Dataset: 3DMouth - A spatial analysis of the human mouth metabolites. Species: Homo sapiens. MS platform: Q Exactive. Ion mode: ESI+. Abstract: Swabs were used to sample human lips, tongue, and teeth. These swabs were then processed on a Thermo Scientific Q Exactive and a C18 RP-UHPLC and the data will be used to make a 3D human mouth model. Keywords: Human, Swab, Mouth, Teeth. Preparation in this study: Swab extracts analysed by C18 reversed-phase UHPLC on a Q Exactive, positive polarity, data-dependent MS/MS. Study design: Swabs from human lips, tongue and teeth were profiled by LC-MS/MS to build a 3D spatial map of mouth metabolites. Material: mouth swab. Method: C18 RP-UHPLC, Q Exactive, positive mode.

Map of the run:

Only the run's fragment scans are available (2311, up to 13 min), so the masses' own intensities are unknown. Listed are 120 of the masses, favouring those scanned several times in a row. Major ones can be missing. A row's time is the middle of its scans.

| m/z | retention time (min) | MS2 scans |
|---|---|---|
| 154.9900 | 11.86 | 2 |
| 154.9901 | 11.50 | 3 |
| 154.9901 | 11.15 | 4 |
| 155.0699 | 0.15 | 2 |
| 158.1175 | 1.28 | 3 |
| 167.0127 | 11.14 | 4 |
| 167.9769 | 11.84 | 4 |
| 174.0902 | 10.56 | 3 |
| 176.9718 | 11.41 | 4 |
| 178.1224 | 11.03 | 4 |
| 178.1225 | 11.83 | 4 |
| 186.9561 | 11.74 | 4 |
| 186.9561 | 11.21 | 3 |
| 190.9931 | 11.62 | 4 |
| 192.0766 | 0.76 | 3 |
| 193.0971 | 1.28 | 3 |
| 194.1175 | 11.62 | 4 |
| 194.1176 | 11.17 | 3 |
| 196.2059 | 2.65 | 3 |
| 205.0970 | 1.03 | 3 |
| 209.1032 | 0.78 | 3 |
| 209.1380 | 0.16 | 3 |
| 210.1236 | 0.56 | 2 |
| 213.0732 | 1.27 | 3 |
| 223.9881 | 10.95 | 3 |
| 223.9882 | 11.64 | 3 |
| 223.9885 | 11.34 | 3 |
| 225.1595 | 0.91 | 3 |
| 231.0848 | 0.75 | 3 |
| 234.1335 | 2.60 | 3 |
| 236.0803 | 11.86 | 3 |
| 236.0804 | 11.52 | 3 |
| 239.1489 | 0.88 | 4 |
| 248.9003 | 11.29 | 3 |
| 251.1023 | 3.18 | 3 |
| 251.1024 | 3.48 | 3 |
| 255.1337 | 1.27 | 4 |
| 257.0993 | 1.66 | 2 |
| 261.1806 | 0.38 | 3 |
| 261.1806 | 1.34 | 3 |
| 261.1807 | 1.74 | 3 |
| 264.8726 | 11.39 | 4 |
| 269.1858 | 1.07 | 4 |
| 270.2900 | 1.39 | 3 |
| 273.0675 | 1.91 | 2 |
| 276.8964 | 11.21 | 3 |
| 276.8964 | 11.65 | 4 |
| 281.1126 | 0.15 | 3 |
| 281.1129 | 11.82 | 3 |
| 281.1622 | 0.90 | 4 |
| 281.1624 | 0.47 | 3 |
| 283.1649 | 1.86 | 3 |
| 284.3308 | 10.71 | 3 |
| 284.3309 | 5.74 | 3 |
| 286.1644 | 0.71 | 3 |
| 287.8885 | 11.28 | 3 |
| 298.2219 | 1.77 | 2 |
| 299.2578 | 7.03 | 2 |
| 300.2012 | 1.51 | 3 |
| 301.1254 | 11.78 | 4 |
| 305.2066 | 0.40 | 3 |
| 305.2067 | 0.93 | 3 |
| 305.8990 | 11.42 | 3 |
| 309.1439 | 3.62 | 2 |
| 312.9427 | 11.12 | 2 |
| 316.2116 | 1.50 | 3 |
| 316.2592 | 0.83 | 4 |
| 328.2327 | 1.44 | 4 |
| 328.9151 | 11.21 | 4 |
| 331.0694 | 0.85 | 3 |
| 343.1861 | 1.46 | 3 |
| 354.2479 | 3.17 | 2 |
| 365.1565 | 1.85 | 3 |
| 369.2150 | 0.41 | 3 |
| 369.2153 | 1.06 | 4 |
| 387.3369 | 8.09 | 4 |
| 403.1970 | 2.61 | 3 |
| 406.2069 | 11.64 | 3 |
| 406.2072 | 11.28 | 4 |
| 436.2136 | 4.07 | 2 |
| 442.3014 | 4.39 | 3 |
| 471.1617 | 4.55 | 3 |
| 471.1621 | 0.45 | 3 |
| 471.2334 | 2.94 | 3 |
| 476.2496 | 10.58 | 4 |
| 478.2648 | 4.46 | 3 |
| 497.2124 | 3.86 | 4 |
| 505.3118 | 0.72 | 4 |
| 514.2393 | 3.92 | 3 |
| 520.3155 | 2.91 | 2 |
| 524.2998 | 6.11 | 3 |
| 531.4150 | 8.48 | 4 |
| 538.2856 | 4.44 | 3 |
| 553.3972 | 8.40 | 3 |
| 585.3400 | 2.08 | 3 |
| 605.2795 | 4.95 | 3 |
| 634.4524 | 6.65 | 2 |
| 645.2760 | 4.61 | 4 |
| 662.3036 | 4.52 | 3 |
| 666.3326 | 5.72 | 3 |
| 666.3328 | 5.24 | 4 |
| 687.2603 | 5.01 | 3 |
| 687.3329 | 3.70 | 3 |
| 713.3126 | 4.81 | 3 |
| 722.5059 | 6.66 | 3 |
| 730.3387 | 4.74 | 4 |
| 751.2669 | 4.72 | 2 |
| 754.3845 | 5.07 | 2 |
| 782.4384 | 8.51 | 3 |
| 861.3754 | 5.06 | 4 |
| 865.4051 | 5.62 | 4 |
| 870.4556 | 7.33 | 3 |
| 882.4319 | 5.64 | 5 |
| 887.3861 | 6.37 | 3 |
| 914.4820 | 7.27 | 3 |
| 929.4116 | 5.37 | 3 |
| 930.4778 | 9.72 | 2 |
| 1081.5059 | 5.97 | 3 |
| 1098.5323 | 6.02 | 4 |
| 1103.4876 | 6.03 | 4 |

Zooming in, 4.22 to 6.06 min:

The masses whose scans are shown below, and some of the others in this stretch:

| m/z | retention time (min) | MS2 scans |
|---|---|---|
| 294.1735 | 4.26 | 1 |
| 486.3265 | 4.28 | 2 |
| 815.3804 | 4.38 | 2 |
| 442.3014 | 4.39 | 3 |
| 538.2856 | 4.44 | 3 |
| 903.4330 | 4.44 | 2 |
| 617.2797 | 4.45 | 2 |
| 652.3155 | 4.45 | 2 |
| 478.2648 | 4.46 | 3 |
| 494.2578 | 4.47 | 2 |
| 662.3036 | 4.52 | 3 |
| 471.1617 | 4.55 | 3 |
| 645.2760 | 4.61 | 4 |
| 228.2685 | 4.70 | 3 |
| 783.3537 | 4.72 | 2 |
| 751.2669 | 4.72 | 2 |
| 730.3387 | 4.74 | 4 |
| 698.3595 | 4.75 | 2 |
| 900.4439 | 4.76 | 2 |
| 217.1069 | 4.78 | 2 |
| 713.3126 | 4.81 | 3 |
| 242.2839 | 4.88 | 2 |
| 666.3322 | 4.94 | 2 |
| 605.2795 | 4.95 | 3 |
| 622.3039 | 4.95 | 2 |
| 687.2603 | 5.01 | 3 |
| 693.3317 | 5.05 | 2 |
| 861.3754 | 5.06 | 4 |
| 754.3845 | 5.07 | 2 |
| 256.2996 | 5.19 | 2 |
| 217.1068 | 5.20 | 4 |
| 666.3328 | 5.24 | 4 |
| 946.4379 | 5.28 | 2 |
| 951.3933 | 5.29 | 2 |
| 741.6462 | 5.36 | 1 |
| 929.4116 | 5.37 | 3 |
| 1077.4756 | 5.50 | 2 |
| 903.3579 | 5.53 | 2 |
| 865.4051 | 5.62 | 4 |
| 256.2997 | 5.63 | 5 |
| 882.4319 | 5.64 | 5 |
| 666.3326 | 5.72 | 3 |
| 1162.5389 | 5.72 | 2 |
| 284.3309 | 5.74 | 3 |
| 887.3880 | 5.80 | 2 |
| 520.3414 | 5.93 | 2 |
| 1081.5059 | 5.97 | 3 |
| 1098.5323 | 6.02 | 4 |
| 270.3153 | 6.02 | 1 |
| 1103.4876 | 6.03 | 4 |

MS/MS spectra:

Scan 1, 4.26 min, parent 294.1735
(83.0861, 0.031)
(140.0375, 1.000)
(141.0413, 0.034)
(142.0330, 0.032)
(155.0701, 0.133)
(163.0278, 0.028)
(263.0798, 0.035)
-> [M+H]+ of C13H27NO4S; best candidate, uncertain: 2-[decanoyl(methyl)amino]ethanesulfonic acid, CCCCCCCCCC(=O)N(C)CCS(=O)(=O)O. Likely class: Fatty Acyls.
Ranked candidates for C13H27NO4S [M+H]+: 2-[decanoyl(methyl)amino]ethanesulfonic acid, CCCCCCCCCC(=O)N(C)CCS(=O)(=O)O: 54% | other: 46%
Annotated peaks: 140.0375 C3H10NO3S+

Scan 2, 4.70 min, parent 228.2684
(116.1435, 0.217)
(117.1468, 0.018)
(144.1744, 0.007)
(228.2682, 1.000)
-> Composition C15H34N+; not identified further. Likely class: Organonitrogen compounds.
Annotated peaks: 116.1435 C7H18N+ | 228.2682 C15H34N+ precursor

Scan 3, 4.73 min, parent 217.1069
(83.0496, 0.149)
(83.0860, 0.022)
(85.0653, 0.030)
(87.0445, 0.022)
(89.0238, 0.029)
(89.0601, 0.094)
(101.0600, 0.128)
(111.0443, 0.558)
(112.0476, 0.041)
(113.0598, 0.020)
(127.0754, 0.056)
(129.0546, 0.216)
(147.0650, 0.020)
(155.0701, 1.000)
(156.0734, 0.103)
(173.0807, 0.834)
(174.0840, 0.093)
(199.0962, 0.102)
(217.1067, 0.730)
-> Composition C10H17O5+; not identified further.
Annotated peaks: 83.0496 C5H7O+ | 89.0601 C4H9O2+ | 101.0600 C5H9O2+ | 111.0443 C6H7O2+ | 127.0754 C7H11O2+ loss of C3H6O3 | 129.0546 C6H9O3+ loss of C4H8O2 | 173.0807 C8H13O4+ loss of C2H4O | 199.0962 C10H15O4+ loss of H2O | 217.1067 C10H17O5+ precursor

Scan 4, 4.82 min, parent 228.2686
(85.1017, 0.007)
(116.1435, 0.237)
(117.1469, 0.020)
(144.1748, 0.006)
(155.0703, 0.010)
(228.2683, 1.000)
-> Composition C15H34N+; not identified further. Likely class: Organonitrogen compounds.
Annotated peaks: 116.1435 C7H18N+ | 228.2683 C15H34N+ precursor

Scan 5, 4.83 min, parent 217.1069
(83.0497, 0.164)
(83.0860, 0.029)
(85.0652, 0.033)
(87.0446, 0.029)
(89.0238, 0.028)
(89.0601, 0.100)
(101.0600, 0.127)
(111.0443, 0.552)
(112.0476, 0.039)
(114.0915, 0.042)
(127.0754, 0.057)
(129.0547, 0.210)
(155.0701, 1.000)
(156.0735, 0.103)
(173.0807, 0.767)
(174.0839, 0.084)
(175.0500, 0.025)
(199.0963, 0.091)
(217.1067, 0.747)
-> Composition C10H17O5+; not identified further. May be an in-source fragment.
Annotated peaks: 83.0497 C5H7O+ | 89.0601 C4H9O2+ | 101.0600 C5H9O2+ | 111.0443 C6H7O2+ | 127.0754 C7H11O2+ loss of C3H6O3 | 129.0547 C6H9O3+ loss of C4H8O2 | 173.0807 C8H13O4+ loss of C2H4O | 199.0963 C10H15O4+ loss of H2O | 217.1067 C10H17O5+ precursor

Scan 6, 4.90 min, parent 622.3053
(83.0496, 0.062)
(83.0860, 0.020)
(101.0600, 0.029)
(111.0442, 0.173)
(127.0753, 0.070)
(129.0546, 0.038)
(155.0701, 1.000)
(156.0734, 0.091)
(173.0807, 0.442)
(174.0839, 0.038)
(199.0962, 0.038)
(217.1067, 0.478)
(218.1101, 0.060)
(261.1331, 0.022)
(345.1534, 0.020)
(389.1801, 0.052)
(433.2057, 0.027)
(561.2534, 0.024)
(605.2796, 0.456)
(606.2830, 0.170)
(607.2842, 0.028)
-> C28H48NO14+; most likely C28H44O14 as [M+NH4]+. No structure assigned. Likely class: Carboxylic acids and derivatives.
Annotated peaks: 83.0496 C5H7O+ | 111.0442 C6H7O2+ | 127.0753 C7H11O2+ | 173.0807 C8H13O4+ | 217.1067 C10H17O5+ | 389.1801 C18H29O9+ | 605.2796 C28H45O14+ loss of NH3

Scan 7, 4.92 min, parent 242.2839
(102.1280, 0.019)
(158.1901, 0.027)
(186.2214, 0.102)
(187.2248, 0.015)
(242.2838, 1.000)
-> Composition C16H36N+; not identified further. Likely class: Organonitrogen compounds.
Annotated peaks: 102.1280 C6H16N+ | 158.1901 C10H24N+ loss of C6H12 | 186.2214 C12H28N+ loss of C4H8 | 242.2838 C16H36N+ precursor

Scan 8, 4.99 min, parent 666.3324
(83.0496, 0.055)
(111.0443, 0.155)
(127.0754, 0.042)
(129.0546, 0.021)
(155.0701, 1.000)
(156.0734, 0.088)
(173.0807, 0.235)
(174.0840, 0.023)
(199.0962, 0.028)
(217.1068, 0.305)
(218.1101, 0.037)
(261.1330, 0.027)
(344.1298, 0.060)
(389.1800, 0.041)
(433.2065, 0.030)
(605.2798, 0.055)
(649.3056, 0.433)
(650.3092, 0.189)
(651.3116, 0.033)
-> C30H52NO15+; most likely C30H48O15 as [M+NH4]+. No structure assigned. Likely class: Carboxylic acids and derivatives.
Ranked candidates for C30H48O15 [M+NH4]+: O=C1CCCCC(=O)OCCOCCOC(=O)CCCCC(=O)OCCOCCOC(=O)CCCCC(=O)OCCOCCO1 (in silico): 21% | other: 79%
Annotated peaks: 83.0496 C5H7O+ | 111.0443 C6H7O2+ | 127.0754 C7H11O2+ | 173.0807 C8H13O4+ | 217.1068 C10H17O5+ | 344.1298 C22H18NO3+ | 389.1800 C18H29O9+ | 605.2798 C28H45O14+ loss of C2H7NO | 649.3056 C30H49O15+ loss of NH3

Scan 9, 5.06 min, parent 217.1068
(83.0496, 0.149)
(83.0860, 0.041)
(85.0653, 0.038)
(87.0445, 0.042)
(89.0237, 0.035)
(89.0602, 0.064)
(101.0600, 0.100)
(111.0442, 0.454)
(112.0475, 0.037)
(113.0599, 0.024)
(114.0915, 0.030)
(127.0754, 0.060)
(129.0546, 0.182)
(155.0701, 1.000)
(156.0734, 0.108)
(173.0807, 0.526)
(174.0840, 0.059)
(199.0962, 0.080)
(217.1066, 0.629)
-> Composition C10H17O5+; not identified further. May be an in-source fragment.
Annotated peaks: 83.0496 C5H7O+ | 83.0860 C6H11+ | 87.0445 C4H7O2+ | 89.0602 C4H9O2+ | 101.0600 C5H9O2+ | 111.0442 C6H7O2+ | 127.0754 C7H11O2+ loss of C3H6O3 | 129.0546 C6H9O3+ loss of C4H8O2 | 173.0807 C8H13O4+ loss of C2H4O | 199.0962 C10H15O4+ loss of H2O | 217.1066 C10H17O5+ precursor

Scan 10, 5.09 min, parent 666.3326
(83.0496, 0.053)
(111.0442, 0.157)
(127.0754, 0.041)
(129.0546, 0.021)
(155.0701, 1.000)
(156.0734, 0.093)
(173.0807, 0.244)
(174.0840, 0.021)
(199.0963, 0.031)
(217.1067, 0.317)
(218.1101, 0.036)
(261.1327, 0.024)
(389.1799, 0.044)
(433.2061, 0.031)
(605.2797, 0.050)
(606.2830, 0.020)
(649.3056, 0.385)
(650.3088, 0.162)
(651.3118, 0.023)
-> C30H52NO15+; most likely C30H48O15 as [M+NH4]+. No structure assigned. Likely class: Carboxylic acids and derivatives.
Ranked candidates for C30H48O15 [M+NH4]+: O=C1CCCCC(=O)OCCOCCOC(=O)CCCCC(=O)OCCOCCOC(=O)CCCCC(=O)OCCOCCO1 (in silico): 21% | other: 79%
Annotated peaks: 83.0496 C5H7O+ | 111.0442 C6H7O2+ | 127.0754 C7H11O2+ | 173.0807 C8H13O4+ | 217.1067 C10H17O5+ | 389.1799 C18H29O9+ | 605.2797 C28H45O14+ loss of C2H7NO | 649.3056 C30H49O15+ loss of NH3

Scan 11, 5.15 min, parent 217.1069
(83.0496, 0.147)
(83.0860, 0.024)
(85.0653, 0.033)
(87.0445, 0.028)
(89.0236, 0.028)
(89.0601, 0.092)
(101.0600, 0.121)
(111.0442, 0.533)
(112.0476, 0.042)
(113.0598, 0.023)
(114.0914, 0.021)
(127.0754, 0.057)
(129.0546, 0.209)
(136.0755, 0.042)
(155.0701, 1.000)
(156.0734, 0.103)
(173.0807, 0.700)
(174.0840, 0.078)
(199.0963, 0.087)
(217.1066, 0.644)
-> Composition C10H17O5+; not identified further. May be an in-source fragment.
Annotated peaks: 83.0496 C5H7O+ | 89.0601 C4H9O2+ | 101.0600 C5H9O2+ | 111.0442 C6H7O2+ | 127.0754 C7H11O2+ loss of C3H6O3 | 129.0546 C6H9O3+ loss of C4H8O2 | 173.0807 C8H13O4+ loss of C2H4O | 199.0963 C10H15O4+ loss of H2O | 217.1066 C10H17O5+ precursor

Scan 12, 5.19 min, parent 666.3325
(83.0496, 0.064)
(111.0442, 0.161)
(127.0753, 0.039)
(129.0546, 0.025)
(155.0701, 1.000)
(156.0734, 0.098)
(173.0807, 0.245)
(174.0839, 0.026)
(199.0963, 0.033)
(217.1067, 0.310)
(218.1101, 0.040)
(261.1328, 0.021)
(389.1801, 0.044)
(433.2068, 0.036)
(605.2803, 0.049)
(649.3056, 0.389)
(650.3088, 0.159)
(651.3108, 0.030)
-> C30H52NO15+; most likely C30H48O15 as [M+NH4]+. No structure assigned. Likely class: Carboxylic acids and derivatives.
Ranked candidates for C30H48O15 [M+NH4]+: O=C1CCCCC(=O)OCCOCCOC(=O)CCCCC(=O)OCCOCCOC(=O)CCCCC(=O)OCCOCCO1 (in silico): 21% | other: 79%
Annotated peaks: 83.0496 C5H7O+ | 111.0442 C6H7O2+ | 173.0807 C8H13O4+ | 217.1067 C10H17O5+ | 389.1801 C18H29O9+ | 605.2803 C28H45O14+ loss of C2H7NO | 649.3056 C30H49O15+ loss of NH3

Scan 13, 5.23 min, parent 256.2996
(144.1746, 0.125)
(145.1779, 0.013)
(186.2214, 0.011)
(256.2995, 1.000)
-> Composition C17H38N+; not identified further. Likely class: Organonitrogen compounds.
Annotated peaks: 144.1746 C9H22N+ | 186.2214 C12H28N+ loss of C5H10 | 256.2995 C17H38N+ precursor

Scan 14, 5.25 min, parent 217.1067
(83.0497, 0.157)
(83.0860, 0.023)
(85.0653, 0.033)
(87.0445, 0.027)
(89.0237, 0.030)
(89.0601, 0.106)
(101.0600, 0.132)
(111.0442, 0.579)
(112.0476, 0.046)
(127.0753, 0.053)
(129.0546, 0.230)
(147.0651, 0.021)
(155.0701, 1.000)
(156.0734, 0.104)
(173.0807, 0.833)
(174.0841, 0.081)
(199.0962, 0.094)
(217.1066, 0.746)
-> Composition C10H17O5+; not identified further. May be an in-source fragment.
Annotated peaks: 83.0497 C5H7O+ | 89.0601 C4H9O2+ | 101.0600 C5H9O2+ | 111.0442 C6H7O2+ | 127.0753 C7H11O2+ loss of C3H6O3 | 129.0546 C6H9O3+ loss of C4H8O2 | 173.0807 C8H13O4+ loss of C2H4O | 199.0962 C10H15O4+ loss of H2O | 217.1066 C10H17O5+ precursor

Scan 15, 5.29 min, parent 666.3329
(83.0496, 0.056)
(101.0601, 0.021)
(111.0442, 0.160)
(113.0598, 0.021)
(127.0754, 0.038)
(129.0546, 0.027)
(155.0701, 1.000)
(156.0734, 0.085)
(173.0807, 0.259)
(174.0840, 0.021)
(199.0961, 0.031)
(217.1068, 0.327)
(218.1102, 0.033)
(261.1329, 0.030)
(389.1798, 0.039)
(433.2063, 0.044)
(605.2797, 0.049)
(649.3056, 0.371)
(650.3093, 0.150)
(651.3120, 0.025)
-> C30H52NO15+; most likely C30H48O15 as [M+NH4]+. No structure assigned. Likely class: Carboxylic acids and derivatives.
Ranked candidates for C30H48O15 [M+NH4]+: O=C1CCCCC(=O)OCCOCCOC(=O)CCCCC(=O)OCCOCCOC(=O)CCCCC(=O)OCCOCCO1 (in silico): 21% | other: 79%
Annotated peaks: 83.0496 C5H7O+ | 111.0442 C6H7O2+ | 173.0807 C8H13O4+ | 217.1068 C10H17O5+ | 433.2063 C20H33O10+ | 605.2797 C28H45O14+ loss of C2H7NO | 649.3056 C30H49O15+ loss of NH3

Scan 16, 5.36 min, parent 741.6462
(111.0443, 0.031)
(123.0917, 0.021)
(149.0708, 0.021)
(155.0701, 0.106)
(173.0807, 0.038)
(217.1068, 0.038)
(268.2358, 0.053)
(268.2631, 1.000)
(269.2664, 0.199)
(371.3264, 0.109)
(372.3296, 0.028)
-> Ion formula probably C42H85N4O6+.
Annotated peaks: 268.2631 C17H34NO+ | 371.3264 C21H43N2O3+

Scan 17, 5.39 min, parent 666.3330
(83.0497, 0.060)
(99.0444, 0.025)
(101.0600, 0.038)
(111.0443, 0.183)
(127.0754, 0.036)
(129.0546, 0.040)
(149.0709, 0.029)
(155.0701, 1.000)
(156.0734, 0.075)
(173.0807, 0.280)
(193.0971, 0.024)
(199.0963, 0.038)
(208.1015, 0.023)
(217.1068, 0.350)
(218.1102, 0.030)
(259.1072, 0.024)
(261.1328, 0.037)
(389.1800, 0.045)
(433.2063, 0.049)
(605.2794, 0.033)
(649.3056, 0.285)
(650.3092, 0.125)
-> C30H52NO15+; most likely C30H48O15 as [M+NH4]+. No structure assigned. Likely class: Carboxylic acids and derivatives.
Ranked candidates for C30H48O15 [M+NH4]+: O=C1CCCCC(=O)OCCOCCOC(=O)CCCCC(=O)OCCOCCOC(=O)CCCCC(=O)OCCOCCO1 (in silico): 21% | other: 79%
Annotated peaks: 83.0497 C5H7O+ | 111.0443 C6H7O2+ | 173.0807 C8H13O4+ | 217.1068 C10H17O5+ | 389.1800 C18H29O9+ | 433.2063 C20H33O10+ | 649.3056 C30H49O15+ loss of NH3

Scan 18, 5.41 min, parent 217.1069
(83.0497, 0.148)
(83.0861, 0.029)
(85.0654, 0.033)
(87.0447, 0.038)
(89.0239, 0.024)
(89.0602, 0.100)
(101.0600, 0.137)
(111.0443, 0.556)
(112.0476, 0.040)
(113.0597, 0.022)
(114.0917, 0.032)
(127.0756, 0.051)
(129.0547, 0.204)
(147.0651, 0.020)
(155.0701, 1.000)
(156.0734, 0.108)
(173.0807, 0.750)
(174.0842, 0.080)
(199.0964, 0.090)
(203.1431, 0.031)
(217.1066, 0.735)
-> Composition C10H17O5+; not identified further. May be an in-source fragment.
Annotated peaks: 83.0497 C5H7O+ | 89.0602 C4H9O2+ | 101.0600 C5H9O2+ | 111.0443 C6H7O2+ | 127.0756 C7H11O2+ loss of C3H6O3 | 129.0547 C6H9O3+ loss of C4H8O2 | 173.0807 C8H13O4+ loss of C2H4O | 199.0964 C10H15O4+ loss of H2O | 217.1066 C10H17O5+ precursor

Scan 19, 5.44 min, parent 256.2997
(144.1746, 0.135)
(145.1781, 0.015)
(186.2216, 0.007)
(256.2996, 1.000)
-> Composition C17H38N+; not identified further. Likely class: Organonitrogen compounds.
Annotated peaks: 144.1746 C9H22N+ | 186.2216 C12H28N+ loss of C5H10 | 256.2996 C17H38N+ precursor

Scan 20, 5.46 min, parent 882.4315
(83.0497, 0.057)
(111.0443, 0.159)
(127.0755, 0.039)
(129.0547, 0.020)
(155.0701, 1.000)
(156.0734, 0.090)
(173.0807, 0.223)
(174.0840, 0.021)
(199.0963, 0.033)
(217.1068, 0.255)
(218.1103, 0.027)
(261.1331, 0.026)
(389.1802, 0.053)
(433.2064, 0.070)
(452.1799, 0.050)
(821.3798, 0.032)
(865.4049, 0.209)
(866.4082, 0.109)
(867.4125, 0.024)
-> C40H68NO20+; most likely C40H64O20 as [M+NH4]+. No structure assigned.
Annotated peaks: 83.0497 C5H7O+ | 111.0443 C6H7O2+ | 173.0807 C8H13O4+ | 217.1068 C10H17O5+ | 389.1802 C18H29O9+ | 433.2064 C20H33O10+ | 452.1799 C18H30NO12+ | 865.4049 C40H65O20+ loss of NH3 | 866.4082 C39H64NO20+ loss of CH4

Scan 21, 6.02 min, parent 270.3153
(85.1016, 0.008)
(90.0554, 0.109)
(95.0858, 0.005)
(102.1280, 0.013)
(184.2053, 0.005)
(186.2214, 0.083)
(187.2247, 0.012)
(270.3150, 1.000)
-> Composition C18H40N+; not identified further. May be an in-source fragment.

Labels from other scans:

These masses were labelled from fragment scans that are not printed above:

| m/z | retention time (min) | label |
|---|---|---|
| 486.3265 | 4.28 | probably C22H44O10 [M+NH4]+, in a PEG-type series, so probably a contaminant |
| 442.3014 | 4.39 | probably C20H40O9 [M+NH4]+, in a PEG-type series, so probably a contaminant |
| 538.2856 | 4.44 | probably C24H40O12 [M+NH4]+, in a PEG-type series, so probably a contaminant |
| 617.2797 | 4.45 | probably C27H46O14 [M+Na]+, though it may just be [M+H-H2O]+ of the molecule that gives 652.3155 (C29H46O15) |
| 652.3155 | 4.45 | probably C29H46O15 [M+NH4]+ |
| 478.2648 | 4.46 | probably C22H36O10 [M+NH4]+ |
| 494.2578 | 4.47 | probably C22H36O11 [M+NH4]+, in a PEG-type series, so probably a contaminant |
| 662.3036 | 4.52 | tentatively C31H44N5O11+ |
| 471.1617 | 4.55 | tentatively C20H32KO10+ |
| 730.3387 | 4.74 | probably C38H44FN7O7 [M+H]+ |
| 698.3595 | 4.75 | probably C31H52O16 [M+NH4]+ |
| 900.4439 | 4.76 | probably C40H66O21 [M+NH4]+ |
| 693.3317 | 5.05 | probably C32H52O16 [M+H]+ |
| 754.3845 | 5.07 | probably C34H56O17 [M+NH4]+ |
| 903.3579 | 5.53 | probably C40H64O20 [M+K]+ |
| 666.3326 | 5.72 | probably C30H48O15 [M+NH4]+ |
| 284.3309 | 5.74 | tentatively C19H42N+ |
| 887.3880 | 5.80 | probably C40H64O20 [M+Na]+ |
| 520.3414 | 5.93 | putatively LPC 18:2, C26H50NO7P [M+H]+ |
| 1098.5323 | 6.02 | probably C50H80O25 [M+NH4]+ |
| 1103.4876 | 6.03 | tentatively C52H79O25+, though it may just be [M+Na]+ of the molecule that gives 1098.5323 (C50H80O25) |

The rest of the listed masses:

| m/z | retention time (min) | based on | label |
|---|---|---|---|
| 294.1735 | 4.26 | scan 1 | tentatively 2-[decanoyl(methyl)amino]ethanesulfonic acid, C13H27NO4S [M+H]+, usually a lab contaminant |
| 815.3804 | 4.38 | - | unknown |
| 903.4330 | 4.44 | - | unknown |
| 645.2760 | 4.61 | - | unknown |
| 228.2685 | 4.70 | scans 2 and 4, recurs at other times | C15H34N+ (perhaps background, or a peak's tail) |
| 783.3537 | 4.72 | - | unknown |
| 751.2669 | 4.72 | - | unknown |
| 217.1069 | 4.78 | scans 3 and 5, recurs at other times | C10H17O5+ (perhaps background, or a peak's tail) |
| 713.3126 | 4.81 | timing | probably [M+H-NH3]+ of the molecule that gives 730.3387 (C38H44FN7O7) |
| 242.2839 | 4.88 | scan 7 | C16H36N+ |
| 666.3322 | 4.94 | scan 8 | probably C30H48O15 [M+NH4]+ |
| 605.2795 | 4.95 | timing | probably [M+H]+ of the molecule that gives 622.3039 (C28H44O14) |
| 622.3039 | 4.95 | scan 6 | probably C28H44O14 [M+NH4]+ |
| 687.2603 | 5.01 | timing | probably [M+K]+ of the molecule that gives 666.3322 (C30H48O15) |
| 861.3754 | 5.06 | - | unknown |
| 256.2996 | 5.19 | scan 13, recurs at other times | C17H38N+ (perhaps background, or a peak's tail) |
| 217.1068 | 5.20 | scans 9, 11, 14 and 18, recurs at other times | C10H17O5+ (perhaps background, or a peak's tail) |
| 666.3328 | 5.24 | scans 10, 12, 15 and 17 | probably C30H48O15 [M+NH4]+ |
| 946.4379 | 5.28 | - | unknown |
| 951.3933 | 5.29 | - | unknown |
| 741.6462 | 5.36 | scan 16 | tentatively C42H85N4O6+ |
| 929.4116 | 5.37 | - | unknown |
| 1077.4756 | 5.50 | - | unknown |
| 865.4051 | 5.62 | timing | probably [M+H]+ of the molecule that gives 882.4319 (C40H64O20) |
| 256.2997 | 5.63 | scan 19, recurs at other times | C17H38N+ (perhaps background, or a peak's tail) |
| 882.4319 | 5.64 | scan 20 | probably C40H64O20 [M+NH4]+ |
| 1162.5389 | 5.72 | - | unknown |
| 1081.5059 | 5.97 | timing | probably [M+H]+ of the molecule that gives 1098.5323 (C50H80O25) |
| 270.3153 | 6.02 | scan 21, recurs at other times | probably C18H40N+ (perhaps background, or a peak's tail) |

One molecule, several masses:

- At 4.74 min, 2 masses probably come from one molecule, C38H44FN7O7: 730.3387 [M+H]+ and 713.3126 [M+H-NH3]+.
- At 4.94 min, 2 masses probably come from one molecule, C30H48O15: 666.3322 [M+NH4]+ and 687.2603 [M+K]+.
- At 4.95 min, 2 masses probably come from one molecule, C28H44O14: 622.3039 [M+NH4]+ and 605.2795 [M+H]+.
- At 5.64 min, 2 masses probably come from one molecule, C40H64O20: 882.4319 [M+NH4]+ and 865.4051 [M+H]+.
- At 6.02 min, 2 masses probably come from one molecule, C50H80O25: 1098.5323 [M+NH4]+ and 1081.5059 [M+H]+.